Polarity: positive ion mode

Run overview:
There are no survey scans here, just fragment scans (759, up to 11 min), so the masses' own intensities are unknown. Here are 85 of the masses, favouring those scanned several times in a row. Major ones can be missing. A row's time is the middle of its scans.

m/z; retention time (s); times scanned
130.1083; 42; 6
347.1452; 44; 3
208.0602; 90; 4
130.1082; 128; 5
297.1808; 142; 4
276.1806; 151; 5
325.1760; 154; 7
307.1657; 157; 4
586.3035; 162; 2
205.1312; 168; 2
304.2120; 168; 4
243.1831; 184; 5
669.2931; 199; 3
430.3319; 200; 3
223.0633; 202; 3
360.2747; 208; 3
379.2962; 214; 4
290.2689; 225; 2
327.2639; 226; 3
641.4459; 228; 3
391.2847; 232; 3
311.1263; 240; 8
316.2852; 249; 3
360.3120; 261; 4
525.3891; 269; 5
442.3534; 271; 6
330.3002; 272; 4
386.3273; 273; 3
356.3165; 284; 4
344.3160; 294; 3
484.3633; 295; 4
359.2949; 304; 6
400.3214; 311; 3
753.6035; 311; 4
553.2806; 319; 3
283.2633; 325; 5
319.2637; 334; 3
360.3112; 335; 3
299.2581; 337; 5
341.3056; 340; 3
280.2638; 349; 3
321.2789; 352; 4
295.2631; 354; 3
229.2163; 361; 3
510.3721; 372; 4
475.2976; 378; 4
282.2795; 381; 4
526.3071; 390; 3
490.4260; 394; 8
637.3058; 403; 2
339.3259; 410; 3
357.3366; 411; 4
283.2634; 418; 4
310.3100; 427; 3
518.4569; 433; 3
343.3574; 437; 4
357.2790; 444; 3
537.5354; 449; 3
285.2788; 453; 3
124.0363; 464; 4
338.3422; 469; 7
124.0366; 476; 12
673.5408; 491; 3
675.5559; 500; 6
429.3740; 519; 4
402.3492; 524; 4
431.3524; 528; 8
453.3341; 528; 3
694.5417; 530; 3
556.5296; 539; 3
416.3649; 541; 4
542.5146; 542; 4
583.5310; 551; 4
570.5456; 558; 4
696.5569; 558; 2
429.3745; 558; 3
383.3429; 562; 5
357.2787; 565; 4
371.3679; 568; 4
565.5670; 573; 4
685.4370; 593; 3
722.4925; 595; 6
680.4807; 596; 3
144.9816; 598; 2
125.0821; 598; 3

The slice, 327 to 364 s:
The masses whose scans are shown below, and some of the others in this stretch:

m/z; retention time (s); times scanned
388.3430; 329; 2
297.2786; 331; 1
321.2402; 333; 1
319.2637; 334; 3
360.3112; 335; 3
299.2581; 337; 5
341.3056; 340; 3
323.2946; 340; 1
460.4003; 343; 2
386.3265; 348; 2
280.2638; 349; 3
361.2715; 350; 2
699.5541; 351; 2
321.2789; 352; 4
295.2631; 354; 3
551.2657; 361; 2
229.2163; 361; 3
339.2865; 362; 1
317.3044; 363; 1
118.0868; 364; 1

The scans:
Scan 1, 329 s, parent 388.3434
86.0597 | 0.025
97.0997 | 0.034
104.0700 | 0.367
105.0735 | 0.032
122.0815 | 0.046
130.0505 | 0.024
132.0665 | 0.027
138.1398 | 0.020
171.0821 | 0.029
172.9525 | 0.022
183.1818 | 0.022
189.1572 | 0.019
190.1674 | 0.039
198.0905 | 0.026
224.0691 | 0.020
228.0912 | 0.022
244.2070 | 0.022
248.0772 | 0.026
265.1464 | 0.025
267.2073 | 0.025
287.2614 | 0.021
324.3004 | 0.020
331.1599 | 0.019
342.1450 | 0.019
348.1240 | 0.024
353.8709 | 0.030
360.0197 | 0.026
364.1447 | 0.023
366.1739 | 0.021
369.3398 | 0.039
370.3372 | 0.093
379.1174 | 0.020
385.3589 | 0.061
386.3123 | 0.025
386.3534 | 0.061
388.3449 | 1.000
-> By mass alone: 130.0505 C5H8NO3+, 122.0815 C4H12NO3+, 104.0700 C4H10NO2+, 86.0597 C4H8NO+. Formula candidates: C22H46NO4+ 0.23.

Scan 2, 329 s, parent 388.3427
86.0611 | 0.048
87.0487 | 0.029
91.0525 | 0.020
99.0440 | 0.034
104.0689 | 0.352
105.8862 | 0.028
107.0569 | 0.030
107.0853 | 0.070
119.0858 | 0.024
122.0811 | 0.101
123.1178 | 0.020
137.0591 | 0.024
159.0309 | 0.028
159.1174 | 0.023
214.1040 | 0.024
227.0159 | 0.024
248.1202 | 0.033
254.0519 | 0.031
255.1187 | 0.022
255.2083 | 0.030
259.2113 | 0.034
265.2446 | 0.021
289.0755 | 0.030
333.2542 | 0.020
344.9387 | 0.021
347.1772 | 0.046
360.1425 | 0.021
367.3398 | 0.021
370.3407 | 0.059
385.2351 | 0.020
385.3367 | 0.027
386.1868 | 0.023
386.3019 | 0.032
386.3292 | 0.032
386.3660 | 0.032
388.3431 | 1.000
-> Tentative composition C22H46NO4+.

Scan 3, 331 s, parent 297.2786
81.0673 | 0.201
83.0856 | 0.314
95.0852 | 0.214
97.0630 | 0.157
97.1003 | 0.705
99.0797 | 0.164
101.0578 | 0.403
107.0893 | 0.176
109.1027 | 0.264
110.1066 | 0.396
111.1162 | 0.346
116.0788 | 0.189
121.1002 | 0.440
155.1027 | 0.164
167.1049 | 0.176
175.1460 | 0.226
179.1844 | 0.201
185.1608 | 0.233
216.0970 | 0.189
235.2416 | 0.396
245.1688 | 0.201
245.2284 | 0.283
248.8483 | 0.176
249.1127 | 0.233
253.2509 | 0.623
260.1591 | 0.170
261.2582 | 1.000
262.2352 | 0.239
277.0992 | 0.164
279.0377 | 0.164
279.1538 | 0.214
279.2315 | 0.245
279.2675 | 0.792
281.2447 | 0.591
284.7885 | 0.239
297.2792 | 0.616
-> Ion formula C19H37O2+; adduct and structure open. Much of the strong signal is not assigned to this ion.

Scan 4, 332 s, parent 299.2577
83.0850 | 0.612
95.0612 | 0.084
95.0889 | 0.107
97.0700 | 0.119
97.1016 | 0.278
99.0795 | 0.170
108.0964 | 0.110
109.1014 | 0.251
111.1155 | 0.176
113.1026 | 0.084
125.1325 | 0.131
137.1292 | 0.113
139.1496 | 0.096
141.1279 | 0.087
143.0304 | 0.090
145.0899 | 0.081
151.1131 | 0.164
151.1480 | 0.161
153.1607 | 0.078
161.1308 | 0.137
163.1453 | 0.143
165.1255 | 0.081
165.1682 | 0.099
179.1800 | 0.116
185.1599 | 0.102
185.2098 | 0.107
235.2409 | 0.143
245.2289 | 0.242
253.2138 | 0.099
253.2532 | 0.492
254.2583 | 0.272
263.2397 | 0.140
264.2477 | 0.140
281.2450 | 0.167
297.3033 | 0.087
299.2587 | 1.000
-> Ion formula C18H35O3+; adduct and structure open.

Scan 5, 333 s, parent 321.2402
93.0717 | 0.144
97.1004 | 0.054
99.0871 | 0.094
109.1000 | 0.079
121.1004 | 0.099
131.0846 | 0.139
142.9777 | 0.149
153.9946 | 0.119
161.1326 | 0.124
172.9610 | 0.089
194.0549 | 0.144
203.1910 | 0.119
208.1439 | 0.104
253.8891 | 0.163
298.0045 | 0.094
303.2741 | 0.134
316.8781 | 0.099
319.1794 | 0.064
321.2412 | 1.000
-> Tentative composition C18H34NaO3+. Another ion of the same compound would help confirm this.

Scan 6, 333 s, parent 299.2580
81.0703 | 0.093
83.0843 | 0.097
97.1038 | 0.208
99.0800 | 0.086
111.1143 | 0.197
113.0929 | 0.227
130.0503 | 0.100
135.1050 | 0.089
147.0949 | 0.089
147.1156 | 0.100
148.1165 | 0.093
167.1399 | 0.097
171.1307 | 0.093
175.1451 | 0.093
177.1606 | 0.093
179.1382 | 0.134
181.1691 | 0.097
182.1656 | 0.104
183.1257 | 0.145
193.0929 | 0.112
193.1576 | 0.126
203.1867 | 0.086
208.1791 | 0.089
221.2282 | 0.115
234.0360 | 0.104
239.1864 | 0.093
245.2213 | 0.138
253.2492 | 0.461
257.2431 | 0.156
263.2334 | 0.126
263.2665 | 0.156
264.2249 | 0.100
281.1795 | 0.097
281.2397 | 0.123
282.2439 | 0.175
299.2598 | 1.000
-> By mass alone: 81.0703 C6H9+.

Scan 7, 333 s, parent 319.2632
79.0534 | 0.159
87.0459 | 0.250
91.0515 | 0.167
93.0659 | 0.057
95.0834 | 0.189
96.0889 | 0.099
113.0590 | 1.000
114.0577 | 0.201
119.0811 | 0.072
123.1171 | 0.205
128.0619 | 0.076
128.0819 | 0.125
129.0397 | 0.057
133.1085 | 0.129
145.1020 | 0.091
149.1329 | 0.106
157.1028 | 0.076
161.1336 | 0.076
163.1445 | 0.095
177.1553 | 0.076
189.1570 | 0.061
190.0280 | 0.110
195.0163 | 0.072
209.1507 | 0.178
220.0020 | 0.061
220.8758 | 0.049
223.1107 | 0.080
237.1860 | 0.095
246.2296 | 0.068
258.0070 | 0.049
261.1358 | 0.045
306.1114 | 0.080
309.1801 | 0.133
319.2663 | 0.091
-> Ion formula C21H35O2+; adduct and structure open.

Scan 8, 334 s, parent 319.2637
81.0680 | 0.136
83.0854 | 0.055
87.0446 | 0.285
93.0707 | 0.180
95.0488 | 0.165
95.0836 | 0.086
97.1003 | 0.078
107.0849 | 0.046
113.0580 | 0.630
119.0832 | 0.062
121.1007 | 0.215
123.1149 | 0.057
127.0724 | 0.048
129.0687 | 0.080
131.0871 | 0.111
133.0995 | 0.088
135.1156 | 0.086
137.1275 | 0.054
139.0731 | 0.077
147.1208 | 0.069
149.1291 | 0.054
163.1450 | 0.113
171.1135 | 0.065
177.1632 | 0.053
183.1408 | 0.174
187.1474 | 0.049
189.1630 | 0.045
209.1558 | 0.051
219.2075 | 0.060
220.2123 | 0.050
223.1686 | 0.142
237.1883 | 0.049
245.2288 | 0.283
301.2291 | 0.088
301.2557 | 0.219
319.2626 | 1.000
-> Tentative composition C21H35O2+.

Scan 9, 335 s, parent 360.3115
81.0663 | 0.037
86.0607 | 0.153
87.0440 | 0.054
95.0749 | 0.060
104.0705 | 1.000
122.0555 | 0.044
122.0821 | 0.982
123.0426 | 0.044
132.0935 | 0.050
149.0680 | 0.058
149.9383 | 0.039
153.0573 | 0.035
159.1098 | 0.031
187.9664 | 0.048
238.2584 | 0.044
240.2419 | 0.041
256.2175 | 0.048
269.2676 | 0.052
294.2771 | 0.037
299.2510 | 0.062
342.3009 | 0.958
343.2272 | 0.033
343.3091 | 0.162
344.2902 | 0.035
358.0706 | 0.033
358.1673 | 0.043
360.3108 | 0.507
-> C20H42NO4+; most likely C20H41NO4 as [M+H]+. No structure assigned. Estimated probability 0.97.
Peak formulas, by exact mass:
86.0607 = C4H8NO+
87.0440 = C4H7O2+
104.0705 = C4H10NO2+
342.3009 = C20H40NO3+ (loss of H2O)
360.3108 = C20H42NO4+ (precursor)
Possible structures for C20H41NO4 [M+H]+ (probability):
[2-amino-3-hydroxy-2-(hydroxymethyl)propyl] hexadecanoate, CCCCCCCCCCCCCCCC(=O)OCC(N)(CO)CO (0.43)
[bis(2-hydroxyethyl)amino] hexadecanoate, CCCCCCCCCCCCCCCC(=O)ON(CCO)CCO (0.27)
something else (0.30)

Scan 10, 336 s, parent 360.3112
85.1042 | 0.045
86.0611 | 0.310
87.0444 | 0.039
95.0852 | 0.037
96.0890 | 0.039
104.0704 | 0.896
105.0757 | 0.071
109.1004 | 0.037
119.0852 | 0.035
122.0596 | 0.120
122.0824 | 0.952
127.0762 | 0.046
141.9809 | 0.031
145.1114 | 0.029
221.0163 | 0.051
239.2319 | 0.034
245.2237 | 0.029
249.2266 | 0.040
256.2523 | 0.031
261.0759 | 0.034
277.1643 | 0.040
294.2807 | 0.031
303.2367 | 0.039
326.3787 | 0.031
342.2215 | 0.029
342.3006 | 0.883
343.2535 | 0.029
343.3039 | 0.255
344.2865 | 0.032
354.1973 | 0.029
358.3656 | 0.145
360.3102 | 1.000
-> Losses from the precursor: H2O to 342.3006. By mass alone: 104.0704 C4H10NO2+.

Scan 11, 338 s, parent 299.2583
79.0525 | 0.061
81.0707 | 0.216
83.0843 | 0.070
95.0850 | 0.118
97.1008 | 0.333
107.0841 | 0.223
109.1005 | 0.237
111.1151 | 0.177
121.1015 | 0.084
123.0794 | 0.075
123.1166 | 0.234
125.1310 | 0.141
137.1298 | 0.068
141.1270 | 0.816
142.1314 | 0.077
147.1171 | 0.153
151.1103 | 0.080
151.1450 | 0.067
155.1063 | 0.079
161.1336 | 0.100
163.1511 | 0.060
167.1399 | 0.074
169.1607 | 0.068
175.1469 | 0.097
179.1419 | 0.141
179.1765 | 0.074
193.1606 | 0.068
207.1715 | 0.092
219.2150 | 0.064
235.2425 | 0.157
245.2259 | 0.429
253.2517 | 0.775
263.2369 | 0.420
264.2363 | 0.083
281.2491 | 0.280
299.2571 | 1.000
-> Ion formula C18H35O3+; adduct and structure open. Estimated probability 1.00.
Peak formulas, by exact mass:
81.0707 = C6H9+
95.0850 = C7H11+
97.1008 = C7H13+
109.1005 = C8H13+ (loss of C10H22O3)
121.1015 = C9H13+
123.0794 = C8H11O+
123.1166 = C9H15+ (loss of C9H20O3)
141.1270 = C9H17O+ (loss of C9H18O2)
147.1171 = C11H15+
155.1063 = C9H15O2+ (loss of C9H20O)
235.2425 = C17H31+ (loss of CH2O2 + H2O)
245.2259 = C18H29+ (loss of 3 H2O)
253.2517 = C17H33O+ (loss of CH2O2)
263.2369 = C18H31O+ (loss of 2 H2O)
299.2571 = C18H35O3+ (precursor)

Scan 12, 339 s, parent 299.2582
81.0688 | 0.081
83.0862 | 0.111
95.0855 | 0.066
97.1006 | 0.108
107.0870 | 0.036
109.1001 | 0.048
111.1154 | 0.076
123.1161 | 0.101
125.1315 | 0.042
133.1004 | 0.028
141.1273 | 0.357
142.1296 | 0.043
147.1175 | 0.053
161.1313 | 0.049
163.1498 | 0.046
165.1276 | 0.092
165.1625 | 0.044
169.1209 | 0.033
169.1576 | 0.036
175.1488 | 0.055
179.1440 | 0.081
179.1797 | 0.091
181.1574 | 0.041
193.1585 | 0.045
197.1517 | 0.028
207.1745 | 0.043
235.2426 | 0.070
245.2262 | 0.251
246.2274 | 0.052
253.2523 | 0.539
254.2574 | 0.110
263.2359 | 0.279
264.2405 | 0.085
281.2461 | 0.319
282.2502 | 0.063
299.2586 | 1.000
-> Ion formula C18H35O3+; adduct and structure open. Estimated probability 1.00.
Peak formulas, by exact mass:
81.0688 = C6H9+
83.0862 = C6H11+
95.0855 = C7H11+
97.1006 = C7H13+
109.1001 = C8H13+ (loss of C10H22O3)
123.1161 = C9H15+ (loss of C9H20O3)
125.1315 = C9H17+ (loss of C9H18O3)
133.1004 = C10H13+
141.1273 = C9H17O+ (loss of C9H18O2)
147.1175 = C11H15+
161.1313 = C12H17+
169.1576 = C11H21O+ (loss of C7H14O2)
179.1797 = C13H23+ (loss of C5H12O3)
235.2426 = C17H31+ (loss of CH2O2 + H2O)
245.2262 = C18H29+ (loss of 3 H2O)
253.2523 = C17H33O+ (loss of CH2O2)
263.2359 = C18H31O+ (loss of 2 H2O)
281.2461 = C18H33O2+ (loss of H2O)
299.2586 = C18H35O3+ (precursor)

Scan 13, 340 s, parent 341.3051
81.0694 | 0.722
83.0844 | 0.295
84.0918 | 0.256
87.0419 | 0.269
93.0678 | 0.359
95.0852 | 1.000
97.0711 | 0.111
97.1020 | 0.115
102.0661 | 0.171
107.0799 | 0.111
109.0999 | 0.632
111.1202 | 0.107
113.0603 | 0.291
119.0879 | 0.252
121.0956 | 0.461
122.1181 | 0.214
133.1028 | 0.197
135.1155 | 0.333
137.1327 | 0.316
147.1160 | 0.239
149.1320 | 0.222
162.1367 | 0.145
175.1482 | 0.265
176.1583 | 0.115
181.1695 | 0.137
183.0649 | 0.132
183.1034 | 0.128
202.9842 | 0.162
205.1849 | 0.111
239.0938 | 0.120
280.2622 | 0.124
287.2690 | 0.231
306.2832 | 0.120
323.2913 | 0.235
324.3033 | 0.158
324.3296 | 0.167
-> Ion formula C21H41O3+; adduct and structure open.

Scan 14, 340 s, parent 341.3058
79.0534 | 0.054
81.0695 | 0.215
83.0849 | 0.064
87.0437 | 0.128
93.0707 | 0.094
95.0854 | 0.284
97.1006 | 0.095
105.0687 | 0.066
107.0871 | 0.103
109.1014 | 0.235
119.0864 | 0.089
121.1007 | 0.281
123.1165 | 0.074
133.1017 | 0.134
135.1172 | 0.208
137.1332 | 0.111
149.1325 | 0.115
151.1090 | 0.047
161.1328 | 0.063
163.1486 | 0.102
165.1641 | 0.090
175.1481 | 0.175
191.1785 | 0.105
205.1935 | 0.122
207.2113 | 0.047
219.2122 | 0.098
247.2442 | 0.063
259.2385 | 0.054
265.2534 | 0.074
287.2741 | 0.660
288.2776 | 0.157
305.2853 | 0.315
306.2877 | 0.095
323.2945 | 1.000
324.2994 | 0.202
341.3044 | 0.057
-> C21H41O3+; most likely C21H40O3 as [M+H]+. No structure assigned. Estimated probability 0.97.
Peak formulas, by exact mass:
79.0534 = C6H7+
81.0695 = C6H9+
83.0849 = C6H11+
87.0437 = C4H7O2+
93.0707 = C7H9+
95.0854 = C7H11+
97.1006 = C7H13+
105.0687 = C8H9+
109.1014 = C8H13+
121.1007 = C9H13+
123.1165 = C9H15+
133.1017 = C10H13+
135.1172 = C10H15+
137.1332 = C10H17+
149.1325 = C11H17+
161.1328 = C12H17+
163.1486 = C12H19+
165.1641 = C12H21+ (loss of C9H20O3)
175.1481 = C13H19+
207.2113 = C15H27+ (loss of C6H14O3)
265.2534 = C18H33O+ (loss of C3H8O2)
287.2741 = C21H35+ (loss of 3 H2O)
323.2945 = C21H39O2+ (loss of H2O)
341.3044 = C21H41O3+ (precursor)
Possible structures for C21H40O3 [M+H]+ (probability):
henicosa-12,15-diene-1,2,4-triol, CCCCCC=CCC=CCCCCCCCC(O)CC(O)CO (0.27)
henicosa-12,15-diene-1,2,3-triol, CCCCCC=CCC=CCCCCCCCCC(O)C(O)CO (0.05)
something else (0.68)

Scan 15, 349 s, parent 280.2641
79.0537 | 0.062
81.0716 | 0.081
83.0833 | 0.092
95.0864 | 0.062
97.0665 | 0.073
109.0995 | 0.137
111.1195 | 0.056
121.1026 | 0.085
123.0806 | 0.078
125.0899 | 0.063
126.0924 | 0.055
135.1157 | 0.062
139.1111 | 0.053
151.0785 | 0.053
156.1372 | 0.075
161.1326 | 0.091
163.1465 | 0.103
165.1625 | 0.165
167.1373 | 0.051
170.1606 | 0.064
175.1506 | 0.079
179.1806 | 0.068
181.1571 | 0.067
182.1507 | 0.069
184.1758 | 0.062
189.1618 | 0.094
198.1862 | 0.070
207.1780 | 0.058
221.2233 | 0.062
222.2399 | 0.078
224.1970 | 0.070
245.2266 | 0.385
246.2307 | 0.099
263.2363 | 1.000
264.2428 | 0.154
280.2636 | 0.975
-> Ion formula C18H34NO+; adduct and structure open. Estimated probability 0.99.
Peak formulas, by exact mass:
79.0537 = C6H7+
95.0864 = C7H11+ (loss of C11H23NO)
123.0806 = C8H11O+ (loss of C10H23N)
135.1157 = C10H15+ (loss of C8H19NO)
139.1111 = C9H15O+ (loss of C9H19N)
156.1372 = C9H18NO+ (loss of C9H16)
165.1625 = C12H21+ (loss of C6H13NO)
245.2266 = C18H29+ (loss of H2O + NH3)
263.2363 = C18H31O+ (loss of NH3)
280.2636 = C18H34NO+ (precursor)

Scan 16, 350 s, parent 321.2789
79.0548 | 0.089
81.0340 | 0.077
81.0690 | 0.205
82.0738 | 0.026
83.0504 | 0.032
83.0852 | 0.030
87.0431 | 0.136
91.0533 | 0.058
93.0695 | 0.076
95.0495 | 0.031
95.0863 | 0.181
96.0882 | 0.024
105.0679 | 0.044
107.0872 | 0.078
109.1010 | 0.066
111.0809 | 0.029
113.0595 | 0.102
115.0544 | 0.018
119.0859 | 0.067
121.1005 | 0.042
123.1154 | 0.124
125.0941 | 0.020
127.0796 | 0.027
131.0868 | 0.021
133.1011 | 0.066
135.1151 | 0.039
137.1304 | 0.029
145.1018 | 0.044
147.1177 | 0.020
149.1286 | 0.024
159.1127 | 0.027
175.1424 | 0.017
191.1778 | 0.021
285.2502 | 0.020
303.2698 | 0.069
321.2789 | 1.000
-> Ion formula C21H37O2+; adduct and structure open. Estimated probability 1.00.
Peak formulas, by exact mass:
79.0548 = C6H7+
81.0340 = C5H5O+
81.0690 = C6H9+
83.0852 = C6H11+
87.0431 = C4H7O2+
91.0533 = C7H7+
93.0695 = C7H9+
95.0495 = C6H7O+
95.0863 = C7H11+
109.1010 = C8H13+
111.0809 = C7H11O+
113.0595 = C6H9O2+
115.0544 = C9H7+
119.0859 = C9H11+
121.1005 = C9H13+
133.1011 = C10H13+ (loss of C11H24O2)
145.1018 = C11H13+
321.2789 = C21H37O2+ (precursor)

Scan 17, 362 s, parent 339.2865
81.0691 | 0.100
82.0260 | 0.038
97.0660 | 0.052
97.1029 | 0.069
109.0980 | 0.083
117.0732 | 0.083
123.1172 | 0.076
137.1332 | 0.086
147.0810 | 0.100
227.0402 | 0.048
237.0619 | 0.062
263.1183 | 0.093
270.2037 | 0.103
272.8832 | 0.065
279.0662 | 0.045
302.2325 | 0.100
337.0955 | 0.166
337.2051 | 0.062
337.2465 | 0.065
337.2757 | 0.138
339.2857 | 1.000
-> By mass alone: 123.1172 C9H15+, 81.0691 C6H9+.

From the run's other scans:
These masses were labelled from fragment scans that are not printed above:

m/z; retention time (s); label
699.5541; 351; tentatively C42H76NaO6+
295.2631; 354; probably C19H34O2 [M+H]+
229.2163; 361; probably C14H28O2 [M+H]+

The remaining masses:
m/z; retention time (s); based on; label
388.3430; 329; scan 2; tentatively C22H46NO4+
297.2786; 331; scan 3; probably C19H37O2+ (the spectrum may be mixed)
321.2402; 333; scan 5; tentatively C18H34NaO3+
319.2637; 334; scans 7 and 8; probably C21H35O2+
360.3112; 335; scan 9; probably C20H41NO4 [M+H]+
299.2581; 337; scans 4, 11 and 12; probably C18H35O3+
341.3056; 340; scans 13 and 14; probably C21H40O3 [M+H]+
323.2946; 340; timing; probably [M+H-H2O]+ of the molecule that gives 341.3056 (C21H40O3)
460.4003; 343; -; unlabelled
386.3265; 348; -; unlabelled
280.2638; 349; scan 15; C18H34NO+
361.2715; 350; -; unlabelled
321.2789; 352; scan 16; C21H37O2+
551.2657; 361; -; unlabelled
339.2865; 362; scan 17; unlabelled
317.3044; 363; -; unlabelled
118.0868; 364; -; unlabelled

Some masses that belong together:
- At 340 s, 2 masses probably come from one molecule, C21H40O3: 341.3056 [M+H]+ and 323.2946 [M+H-H2O]+.